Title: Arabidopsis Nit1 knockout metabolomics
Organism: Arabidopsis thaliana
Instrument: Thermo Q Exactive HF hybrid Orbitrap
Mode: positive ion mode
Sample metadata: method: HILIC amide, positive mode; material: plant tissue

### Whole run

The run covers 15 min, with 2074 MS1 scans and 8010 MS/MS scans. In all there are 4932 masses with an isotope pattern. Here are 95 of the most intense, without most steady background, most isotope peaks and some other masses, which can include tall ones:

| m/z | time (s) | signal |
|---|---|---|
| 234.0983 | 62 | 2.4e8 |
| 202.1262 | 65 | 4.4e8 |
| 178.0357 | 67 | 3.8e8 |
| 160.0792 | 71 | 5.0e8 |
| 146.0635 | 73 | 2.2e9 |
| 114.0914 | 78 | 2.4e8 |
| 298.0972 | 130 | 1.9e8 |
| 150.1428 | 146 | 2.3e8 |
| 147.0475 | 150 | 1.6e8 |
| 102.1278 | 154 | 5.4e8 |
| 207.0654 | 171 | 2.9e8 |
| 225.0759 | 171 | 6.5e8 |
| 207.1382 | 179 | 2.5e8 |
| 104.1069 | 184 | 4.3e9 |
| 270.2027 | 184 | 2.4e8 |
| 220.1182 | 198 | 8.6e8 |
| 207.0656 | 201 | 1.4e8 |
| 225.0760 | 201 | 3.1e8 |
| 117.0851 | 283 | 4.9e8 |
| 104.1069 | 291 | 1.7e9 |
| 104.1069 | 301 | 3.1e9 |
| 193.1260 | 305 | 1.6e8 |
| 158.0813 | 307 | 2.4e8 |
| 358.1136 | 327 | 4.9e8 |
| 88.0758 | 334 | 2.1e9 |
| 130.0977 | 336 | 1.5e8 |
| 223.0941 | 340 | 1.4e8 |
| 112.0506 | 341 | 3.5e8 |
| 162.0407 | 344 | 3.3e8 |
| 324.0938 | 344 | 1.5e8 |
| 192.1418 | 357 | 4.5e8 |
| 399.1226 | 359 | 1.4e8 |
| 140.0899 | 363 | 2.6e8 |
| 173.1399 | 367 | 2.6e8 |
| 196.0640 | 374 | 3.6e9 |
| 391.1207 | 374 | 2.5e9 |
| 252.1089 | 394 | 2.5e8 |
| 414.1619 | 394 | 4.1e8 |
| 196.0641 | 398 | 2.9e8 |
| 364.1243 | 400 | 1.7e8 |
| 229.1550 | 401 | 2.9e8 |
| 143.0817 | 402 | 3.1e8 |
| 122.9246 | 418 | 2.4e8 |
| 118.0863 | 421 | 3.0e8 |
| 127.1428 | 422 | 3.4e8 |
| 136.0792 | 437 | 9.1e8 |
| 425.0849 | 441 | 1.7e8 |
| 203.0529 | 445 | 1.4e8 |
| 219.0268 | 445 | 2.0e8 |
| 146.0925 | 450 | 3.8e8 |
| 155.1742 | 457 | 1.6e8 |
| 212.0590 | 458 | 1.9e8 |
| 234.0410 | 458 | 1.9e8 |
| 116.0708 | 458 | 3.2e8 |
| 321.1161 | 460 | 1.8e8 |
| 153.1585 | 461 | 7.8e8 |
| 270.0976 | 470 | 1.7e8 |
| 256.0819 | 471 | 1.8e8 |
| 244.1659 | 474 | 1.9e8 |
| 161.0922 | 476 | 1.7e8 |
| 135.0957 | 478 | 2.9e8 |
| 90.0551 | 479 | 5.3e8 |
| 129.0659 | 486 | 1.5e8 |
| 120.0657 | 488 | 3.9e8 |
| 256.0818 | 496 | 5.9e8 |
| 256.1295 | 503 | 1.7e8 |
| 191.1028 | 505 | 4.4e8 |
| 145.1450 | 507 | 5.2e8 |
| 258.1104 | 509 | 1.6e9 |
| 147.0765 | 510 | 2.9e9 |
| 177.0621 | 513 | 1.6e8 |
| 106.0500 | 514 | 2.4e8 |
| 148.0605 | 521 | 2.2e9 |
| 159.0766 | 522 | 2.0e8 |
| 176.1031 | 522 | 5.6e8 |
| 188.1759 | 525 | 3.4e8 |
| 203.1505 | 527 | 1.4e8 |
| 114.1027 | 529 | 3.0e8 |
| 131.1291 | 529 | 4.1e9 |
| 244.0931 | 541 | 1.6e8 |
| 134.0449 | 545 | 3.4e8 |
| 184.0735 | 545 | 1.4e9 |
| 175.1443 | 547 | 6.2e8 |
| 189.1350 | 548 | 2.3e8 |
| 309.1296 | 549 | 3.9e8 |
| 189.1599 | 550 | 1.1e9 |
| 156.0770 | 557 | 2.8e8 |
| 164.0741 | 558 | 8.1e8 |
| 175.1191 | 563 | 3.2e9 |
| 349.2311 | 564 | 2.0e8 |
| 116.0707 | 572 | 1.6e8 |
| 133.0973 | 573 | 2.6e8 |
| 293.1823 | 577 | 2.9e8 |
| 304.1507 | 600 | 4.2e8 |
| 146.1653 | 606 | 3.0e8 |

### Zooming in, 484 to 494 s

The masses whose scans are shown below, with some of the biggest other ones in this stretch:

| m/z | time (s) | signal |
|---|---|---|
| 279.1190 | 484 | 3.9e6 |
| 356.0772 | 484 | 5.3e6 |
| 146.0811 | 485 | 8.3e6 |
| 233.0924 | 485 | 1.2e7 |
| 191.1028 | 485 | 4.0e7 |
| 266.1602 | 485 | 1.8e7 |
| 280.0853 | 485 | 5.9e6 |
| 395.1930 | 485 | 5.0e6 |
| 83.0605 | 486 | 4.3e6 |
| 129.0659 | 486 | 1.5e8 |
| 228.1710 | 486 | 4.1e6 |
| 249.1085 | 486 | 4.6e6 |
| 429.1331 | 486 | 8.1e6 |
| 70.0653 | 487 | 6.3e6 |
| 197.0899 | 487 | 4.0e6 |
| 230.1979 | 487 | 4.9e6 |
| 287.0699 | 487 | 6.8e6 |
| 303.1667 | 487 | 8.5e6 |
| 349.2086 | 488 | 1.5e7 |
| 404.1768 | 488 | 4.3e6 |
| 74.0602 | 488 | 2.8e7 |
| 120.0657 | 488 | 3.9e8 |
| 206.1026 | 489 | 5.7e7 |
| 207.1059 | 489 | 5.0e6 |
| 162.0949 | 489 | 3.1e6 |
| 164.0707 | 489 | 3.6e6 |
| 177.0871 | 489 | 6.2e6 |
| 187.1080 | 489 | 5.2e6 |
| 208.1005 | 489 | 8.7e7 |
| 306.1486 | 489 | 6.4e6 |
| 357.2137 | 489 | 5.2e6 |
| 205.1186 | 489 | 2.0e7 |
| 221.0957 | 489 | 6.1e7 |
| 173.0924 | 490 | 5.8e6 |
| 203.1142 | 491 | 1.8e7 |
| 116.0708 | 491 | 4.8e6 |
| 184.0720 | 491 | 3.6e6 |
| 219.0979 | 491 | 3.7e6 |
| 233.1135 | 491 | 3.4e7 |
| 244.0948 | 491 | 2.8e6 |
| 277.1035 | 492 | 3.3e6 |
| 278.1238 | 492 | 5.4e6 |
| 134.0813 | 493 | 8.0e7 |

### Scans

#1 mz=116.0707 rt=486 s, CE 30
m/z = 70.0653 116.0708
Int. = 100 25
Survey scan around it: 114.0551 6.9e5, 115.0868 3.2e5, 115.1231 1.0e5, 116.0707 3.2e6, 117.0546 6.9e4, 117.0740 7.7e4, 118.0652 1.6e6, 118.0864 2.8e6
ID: Losses from the precursor: CH2O2 to 70.0653. Ion C5H10NO2+, likely [M+H]+ of C5H9NO2; structure open. This scan alone may not settle the call. (p = 0.73).
Ranked candidates for C5H9NO2 [M+H]+:
  Proline, O=C(O)C1CCCN1: 0.32
  Allylglycine, C=CCC(N)C(=O)O: 0.03
  none of these: 0.65

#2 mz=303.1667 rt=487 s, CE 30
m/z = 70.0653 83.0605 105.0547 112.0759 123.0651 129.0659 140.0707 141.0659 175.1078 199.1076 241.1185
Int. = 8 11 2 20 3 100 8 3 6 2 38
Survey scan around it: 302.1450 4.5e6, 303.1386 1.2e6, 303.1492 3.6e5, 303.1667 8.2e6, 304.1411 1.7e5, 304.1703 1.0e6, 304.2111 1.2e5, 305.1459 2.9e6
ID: Fragments: 241.1185 C11H17N2O4+, 129.0659 C5H9N2O2+. Composition C12H23N4O5+; not identified further. (p = 0.96) Likely class: Carboxylic acids and derivatives.

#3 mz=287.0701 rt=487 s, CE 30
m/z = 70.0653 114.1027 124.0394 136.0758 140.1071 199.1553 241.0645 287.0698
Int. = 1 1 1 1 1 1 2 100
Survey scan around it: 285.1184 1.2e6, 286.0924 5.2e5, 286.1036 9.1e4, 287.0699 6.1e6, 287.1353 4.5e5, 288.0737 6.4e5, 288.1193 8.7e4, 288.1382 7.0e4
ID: Losses from the precursor: CH2O2 to 241.0645. Composition C11H15N2O5S+; not identified further. This scan alone may not settle the call. (p = 0.97)

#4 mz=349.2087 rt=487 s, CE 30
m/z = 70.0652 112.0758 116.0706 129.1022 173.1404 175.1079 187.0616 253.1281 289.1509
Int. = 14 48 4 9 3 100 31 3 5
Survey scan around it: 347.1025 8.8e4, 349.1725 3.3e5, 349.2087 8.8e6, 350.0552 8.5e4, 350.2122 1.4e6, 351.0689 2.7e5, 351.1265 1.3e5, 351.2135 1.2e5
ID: Composition C14H29N4O6+; not identified further. (p = 0.99)

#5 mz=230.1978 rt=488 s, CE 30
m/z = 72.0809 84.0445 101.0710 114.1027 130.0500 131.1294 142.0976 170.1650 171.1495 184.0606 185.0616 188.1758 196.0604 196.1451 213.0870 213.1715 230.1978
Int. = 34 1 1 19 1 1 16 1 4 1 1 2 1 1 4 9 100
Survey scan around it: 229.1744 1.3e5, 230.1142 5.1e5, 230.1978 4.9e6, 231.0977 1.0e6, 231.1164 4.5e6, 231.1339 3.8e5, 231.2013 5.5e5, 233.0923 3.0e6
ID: Ion C10H24N5O+, likely [M+H]+ of C10H23N5O; structure open. (p = 0.95).
Ranked candidates for C10H23N5O [M+H]+:
  CC(C)C(N)C(=O)NCCCCNC(=N)N (in silico): 0.15
  CC(C)C(NC(=O)C(N)CCCN)C(=N)N: 0.04
  N=C(NCCCCN)NCCCCNC=O (in silico): 0.03
  none of these: 0.78

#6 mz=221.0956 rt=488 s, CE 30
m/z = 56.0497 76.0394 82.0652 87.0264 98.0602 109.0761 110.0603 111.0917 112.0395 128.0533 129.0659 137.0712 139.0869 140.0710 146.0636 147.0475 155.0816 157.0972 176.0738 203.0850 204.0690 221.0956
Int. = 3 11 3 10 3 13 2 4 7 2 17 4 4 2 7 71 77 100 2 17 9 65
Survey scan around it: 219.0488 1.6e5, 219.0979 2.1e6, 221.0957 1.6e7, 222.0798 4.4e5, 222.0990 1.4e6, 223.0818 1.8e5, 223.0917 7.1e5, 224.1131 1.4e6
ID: Ion C8H17N2O3S+, likely [M+H]+ of C8H16N2O3S; structure open. (p = 0.87)

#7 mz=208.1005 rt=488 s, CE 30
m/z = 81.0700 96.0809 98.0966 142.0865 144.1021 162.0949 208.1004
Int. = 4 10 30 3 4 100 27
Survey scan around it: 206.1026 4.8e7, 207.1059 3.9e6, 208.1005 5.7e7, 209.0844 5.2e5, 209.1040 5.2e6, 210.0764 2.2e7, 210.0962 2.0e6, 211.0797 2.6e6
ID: Ion C8H18NO3S+, likely [M+H]+ of C8H17NO3S; structure open. (p = 1.00).
Ranked candidates for C8H17NO3S [M+H]+:
  CS(=O)CCCCCC(N)C(=O)O (in silico): 0.09
  N-hydroxytrihomomethionine, CSCCCCCC(NO)C(=O)O: 0.04
  none of these: 0.87

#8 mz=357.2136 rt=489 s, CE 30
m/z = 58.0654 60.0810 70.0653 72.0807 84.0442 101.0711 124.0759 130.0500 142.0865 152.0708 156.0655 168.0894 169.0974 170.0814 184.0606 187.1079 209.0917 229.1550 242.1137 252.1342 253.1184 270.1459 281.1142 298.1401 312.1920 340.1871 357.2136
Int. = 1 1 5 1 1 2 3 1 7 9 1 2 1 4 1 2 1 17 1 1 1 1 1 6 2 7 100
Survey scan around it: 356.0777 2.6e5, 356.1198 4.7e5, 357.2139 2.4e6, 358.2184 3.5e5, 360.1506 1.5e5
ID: Peaks explained: 340.1871 C16H26N3O5+, 229.1550 C11H21N2O3+, 152.0708 C8H10NO2+, 142.0865 C7H12NO2+. Best ion formula, uncertain: C16H29N4O5+. (p = 0.87)

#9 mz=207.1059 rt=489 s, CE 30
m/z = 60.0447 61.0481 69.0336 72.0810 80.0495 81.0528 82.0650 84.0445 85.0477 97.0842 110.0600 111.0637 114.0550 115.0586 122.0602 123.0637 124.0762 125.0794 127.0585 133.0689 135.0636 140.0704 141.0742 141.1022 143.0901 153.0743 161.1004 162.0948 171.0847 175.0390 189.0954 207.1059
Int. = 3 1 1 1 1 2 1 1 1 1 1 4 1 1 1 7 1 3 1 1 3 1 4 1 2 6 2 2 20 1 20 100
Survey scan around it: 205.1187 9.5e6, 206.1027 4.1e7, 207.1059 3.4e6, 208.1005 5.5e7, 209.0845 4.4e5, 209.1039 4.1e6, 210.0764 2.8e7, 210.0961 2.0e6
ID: Losses from the precursor: H2O to 189.0954, 2 H2O to 171.0847, 3 H2O to 153.0743, CH2O2 + H2O to 143.0901. Composition C8H16NO5+; not identified further. The selected precursor is its M+1 isotope peak.

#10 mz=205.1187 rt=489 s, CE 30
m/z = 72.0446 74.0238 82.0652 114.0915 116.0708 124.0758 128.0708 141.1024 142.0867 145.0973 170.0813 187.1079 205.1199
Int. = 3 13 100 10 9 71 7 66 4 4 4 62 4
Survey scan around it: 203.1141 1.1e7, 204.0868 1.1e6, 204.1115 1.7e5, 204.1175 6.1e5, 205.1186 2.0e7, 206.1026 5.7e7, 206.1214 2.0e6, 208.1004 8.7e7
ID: Peaks explained: 187.1079 C8H15N2O3+, 141.1024 C7H13N2O+, 124.0758 C7H10NO+, 82.0652 C5H8N+. Ion C8H17N2O4+, likely [M+H]+ of C8H16N2O4; structure open. (p = 0.99).
Ranked candidates for C8H16N2O4 [M+H]+:
  CC(=O)NCCC(O)CC(N)C(=O)O (in silico): 0.16
  N6-Acetyl-5S-hydroxy-lysine, CC(=O)NCC(O)CCC(N)C(=O)O: 0.10
  none of these: 0.74

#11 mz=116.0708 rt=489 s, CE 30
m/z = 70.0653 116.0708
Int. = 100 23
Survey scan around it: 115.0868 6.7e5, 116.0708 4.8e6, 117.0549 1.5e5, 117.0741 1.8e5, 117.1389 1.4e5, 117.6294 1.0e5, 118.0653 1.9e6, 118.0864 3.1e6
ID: Losses from the precursor: CH2O2 to 70.0653. Likely Proline, O=C(O)C1CCCN1 (C5H9NO2, [M+H]+). (p = 0.84). Likely class: Carboxylic acids and derivatives. This scan alone may not settle the call.
Ranked candidates for C5H9NO2 [M+H]+:
  Proline, O=C(O)C1CCCN1: 0.84
  none of these: 0.16

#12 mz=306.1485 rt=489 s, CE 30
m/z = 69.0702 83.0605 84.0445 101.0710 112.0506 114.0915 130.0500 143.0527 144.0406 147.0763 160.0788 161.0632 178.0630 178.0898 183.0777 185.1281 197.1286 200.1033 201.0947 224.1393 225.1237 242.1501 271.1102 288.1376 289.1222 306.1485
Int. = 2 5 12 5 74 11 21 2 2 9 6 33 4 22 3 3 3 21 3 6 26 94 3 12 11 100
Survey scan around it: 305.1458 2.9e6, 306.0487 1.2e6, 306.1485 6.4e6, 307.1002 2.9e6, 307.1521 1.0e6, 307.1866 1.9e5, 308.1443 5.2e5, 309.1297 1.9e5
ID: Ion C12H24N3O4S+, likely [M+H]+ of C12H23N3O4S; structure open. (p = 0.77)

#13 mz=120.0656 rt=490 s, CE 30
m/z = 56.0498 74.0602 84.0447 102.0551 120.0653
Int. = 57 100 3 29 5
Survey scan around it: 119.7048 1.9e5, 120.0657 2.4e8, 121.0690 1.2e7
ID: Peaks explained: 102.0551 C4H8NO2+, 74.0602 C3H8NO+, 56.0498 C3H6N+. Ion C4H10NO3+, likely [M+H]+ of C4H9NO3; structure open. (p = 1.00)

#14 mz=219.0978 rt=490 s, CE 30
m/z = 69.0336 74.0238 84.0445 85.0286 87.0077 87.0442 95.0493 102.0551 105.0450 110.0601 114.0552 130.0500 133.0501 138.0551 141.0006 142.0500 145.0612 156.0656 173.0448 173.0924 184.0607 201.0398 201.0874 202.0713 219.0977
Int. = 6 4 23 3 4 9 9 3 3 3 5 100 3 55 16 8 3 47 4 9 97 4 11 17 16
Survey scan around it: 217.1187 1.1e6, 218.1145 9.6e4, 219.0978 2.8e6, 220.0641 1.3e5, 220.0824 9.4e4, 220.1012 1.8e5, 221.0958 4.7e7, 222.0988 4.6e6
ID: Assigned product ions: 184.0607 C8H10NO4+, 156.0656 C7H10NO3+, 138.0551 C7H8NO2+, 130.0500 C5H8NO3+. Ion C8H15N2O5+, likely [M+H]+ of C8H14N2O5; structure open. (p = 0.99) Likely class: Carboxylic acids and derivatives.

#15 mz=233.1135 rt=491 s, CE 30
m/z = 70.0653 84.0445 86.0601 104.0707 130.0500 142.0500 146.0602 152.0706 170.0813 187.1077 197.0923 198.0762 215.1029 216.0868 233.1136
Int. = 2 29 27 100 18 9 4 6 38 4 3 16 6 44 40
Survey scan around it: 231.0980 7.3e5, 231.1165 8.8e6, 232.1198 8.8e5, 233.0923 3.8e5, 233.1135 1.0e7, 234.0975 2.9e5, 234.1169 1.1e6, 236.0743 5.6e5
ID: Losses from the precursor: NH3 to 216.0868, H2O + NH3 to 198.0762, C5H7NO3 to 104.0707. [M+H]+ of C9H16N2O5; best candidate, uncertain: CC(CNC(=O)CCC(N)C(=O)O)C(=O)O. (p = 0.55).
Ranked candidates for C9H16N2O5 [M+H]+:
  CC(CNC(=O)CCC(N)C(=O)O)C(=O)O: 0.55
  gamma-Glutamyl-GABA, NC(CCC(=O)NCCCC(=O)O)C(=O)O: 0.14
  none of these: 0.31

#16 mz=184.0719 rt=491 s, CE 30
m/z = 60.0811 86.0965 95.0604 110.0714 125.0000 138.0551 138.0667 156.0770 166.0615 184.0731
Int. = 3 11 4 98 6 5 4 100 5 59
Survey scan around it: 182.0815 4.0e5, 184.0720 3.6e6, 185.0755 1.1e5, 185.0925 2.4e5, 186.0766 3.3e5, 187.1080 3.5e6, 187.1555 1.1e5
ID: Losses from the precursor: CO to 156.0770, C2H2O3 to 110.0714. Peaks explained: 166.0615 C7H8N3O2+, 156.0770 C6H10N3O2+, 138.0667 C6H8N3O+, 110.0714 C5H8N3+. Likely 2-formamido-3-(1H-imidazol-5-yl)propanoic acid, O=CNC(Cc1cnc[nH]1)C(=O)O (C7H9N3O3, [M+H]+). (p = 0.75).
Ranked candidates for C7H9N3O3 [M+H]+:
  2-formamido-3-(1H-imidazol-5-yl)propanoic acid, O=CNC(Cc1cnc[nH]1)C(=O)O: 0.75
  none of these: 0.25

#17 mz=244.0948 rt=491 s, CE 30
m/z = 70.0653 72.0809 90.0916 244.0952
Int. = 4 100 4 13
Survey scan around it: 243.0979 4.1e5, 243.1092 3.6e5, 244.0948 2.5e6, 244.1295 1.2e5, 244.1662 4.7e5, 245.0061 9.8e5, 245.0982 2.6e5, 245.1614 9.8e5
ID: [M+H]+ of C7H18NO6P; best candidate, uncertain: CN(C)CCOP(=O)(O)OCC(O)CO. (p = 0.53).
Ranked candidates for C7H18NO6P [M+H]+:
  CN(C)CCOP(=O)(O)OCC(O)CO: 0.53
  none of these: 0.47

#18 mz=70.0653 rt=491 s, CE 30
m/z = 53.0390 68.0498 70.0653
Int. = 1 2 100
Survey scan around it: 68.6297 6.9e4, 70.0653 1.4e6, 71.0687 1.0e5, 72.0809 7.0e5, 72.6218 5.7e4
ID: Losses from the precursor: NH3 to 53.0390. Composition C4H8N+; not identified further.

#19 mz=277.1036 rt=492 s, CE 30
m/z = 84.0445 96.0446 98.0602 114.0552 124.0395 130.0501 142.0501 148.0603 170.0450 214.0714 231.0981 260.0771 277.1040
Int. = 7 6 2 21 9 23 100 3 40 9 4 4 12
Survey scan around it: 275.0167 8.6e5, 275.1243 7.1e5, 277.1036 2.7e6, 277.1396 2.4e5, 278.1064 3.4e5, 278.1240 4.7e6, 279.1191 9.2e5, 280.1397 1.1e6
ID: Fragment formulas: 170.0450 C7H8NO4+, 142.0501 C6H8NO3+, 130.0501 C5H8NO3+. Ion C10H17N2O7+, likely [M+H]+ of C10H16N2O7; structure open. (p = 0.98)

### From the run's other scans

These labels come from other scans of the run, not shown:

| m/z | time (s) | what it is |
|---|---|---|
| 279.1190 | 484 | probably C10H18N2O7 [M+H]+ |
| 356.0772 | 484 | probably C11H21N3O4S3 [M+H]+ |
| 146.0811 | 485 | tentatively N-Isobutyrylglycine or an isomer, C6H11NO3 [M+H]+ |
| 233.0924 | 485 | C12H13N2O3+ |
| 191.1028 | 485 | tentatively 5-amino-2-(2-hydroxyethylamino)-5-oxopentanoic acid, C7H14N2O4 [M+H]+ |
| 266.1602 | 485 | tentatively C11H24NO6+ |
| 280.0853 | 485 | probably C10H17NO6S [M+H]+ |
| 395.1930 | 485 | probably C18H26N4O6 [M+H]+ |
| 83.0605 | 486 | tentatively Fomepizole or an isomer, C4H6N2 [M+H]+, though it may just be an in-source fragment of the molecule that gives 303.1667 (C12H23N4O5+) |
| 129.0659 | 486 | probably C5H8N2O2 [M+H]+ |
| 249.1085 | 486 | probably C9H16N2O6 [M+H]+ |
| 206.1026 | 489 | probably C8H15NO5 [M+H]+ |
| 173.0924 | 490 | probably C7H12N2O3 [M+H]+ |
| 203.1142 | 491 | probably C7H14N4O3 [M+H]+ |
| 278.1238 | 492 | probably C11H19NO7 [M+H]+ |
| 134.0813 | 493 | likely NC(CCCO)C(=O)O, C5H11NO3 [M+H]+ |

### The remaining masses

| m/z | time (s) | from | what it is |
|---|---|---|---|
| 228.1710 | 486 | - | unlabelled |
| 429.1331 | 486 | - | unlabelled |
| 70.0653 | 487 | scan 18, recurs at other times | probably C4H8N+ (perhaps background, or a peak's tail) |
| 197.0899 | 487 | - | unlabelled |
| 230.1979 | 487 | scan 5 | probably C10H23N5O [M+H]+ |
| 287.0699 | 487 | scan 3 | probably C11H15N2O5S+ |
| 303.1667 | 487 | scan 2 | C12H23N4O5+ |
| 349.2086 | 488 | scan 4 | C14H29N4O6+ |
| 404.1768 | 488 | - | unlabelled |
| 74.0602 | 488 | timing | probably an in-source fragment of the molecule that gives 120.0657 (C4H9NO3) |
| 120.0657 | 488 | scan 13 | probably C4H9NO3 [M+H]+ |
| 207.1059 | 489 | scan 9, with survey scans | probably an isotope peak of 206.1026 |
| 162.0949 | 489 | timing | probably an in-source fragment of the molecule that gives 208.1005 (C8H17NO3S) |
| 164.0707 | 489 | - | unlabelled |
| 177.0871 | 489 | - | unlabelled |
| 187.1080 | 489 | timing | probably [M+H-H2O]+ of the molecule that gives 205.1186 (C8H16N2O4) |
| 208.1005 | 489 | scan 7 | probably C8H17NO3S [M+H]+ |
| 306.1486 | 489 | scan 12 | probably C12H23N3O4S [M+H]+ |
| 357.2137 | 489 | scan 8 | tentatively C16H29N4O5+ |
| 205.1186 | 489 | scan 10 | probably C8H16N2O4 [M+H]+ |
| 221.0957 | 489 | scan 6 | probably C8H16N2O3S [M+H]+ |
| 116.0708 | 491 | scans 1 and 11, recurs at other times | likely Proline, C5H9NO2 [M+H]+ (perhaps background, or a peak's tail) |
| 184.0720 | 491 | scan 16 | likely 2-formamido-3-(1H-imidazol-5-yl)propanoic acid, C7H9N3O3 [M+H]+ |
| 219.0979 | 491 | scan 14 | probably C8H14N2O5 [M+H]+ |
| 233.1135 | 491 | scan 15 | tentatively CC(CNC(=O)CCC(N)C(=O)O)C(=O)O, C9H16N2O5 [M+H]+ |
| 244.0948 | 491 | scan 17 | tentatively CN(C)CCOP(=O)(O)OCC(O)CO, C7H18NO6P [M+H]+ |
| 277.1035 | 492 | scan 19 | probably C10H16N2O7 [M+H]+ |

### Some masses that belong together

- At 488 s, 2 masses probably come from one molecule, C4H9NO3: 120.0657 [M+H]+ and 74.0602 fragment.
- At 489 s, 2 masses probably come from one molecule, C8H17NO3S: 208.1005 [M+H]+ and 162.0949 fragment.
- At 489 s, 2 masses probably come from one molecule, C8H16N2O4: 205.1186 [M+H]+ and 187.1080 [M+H-H2O]+.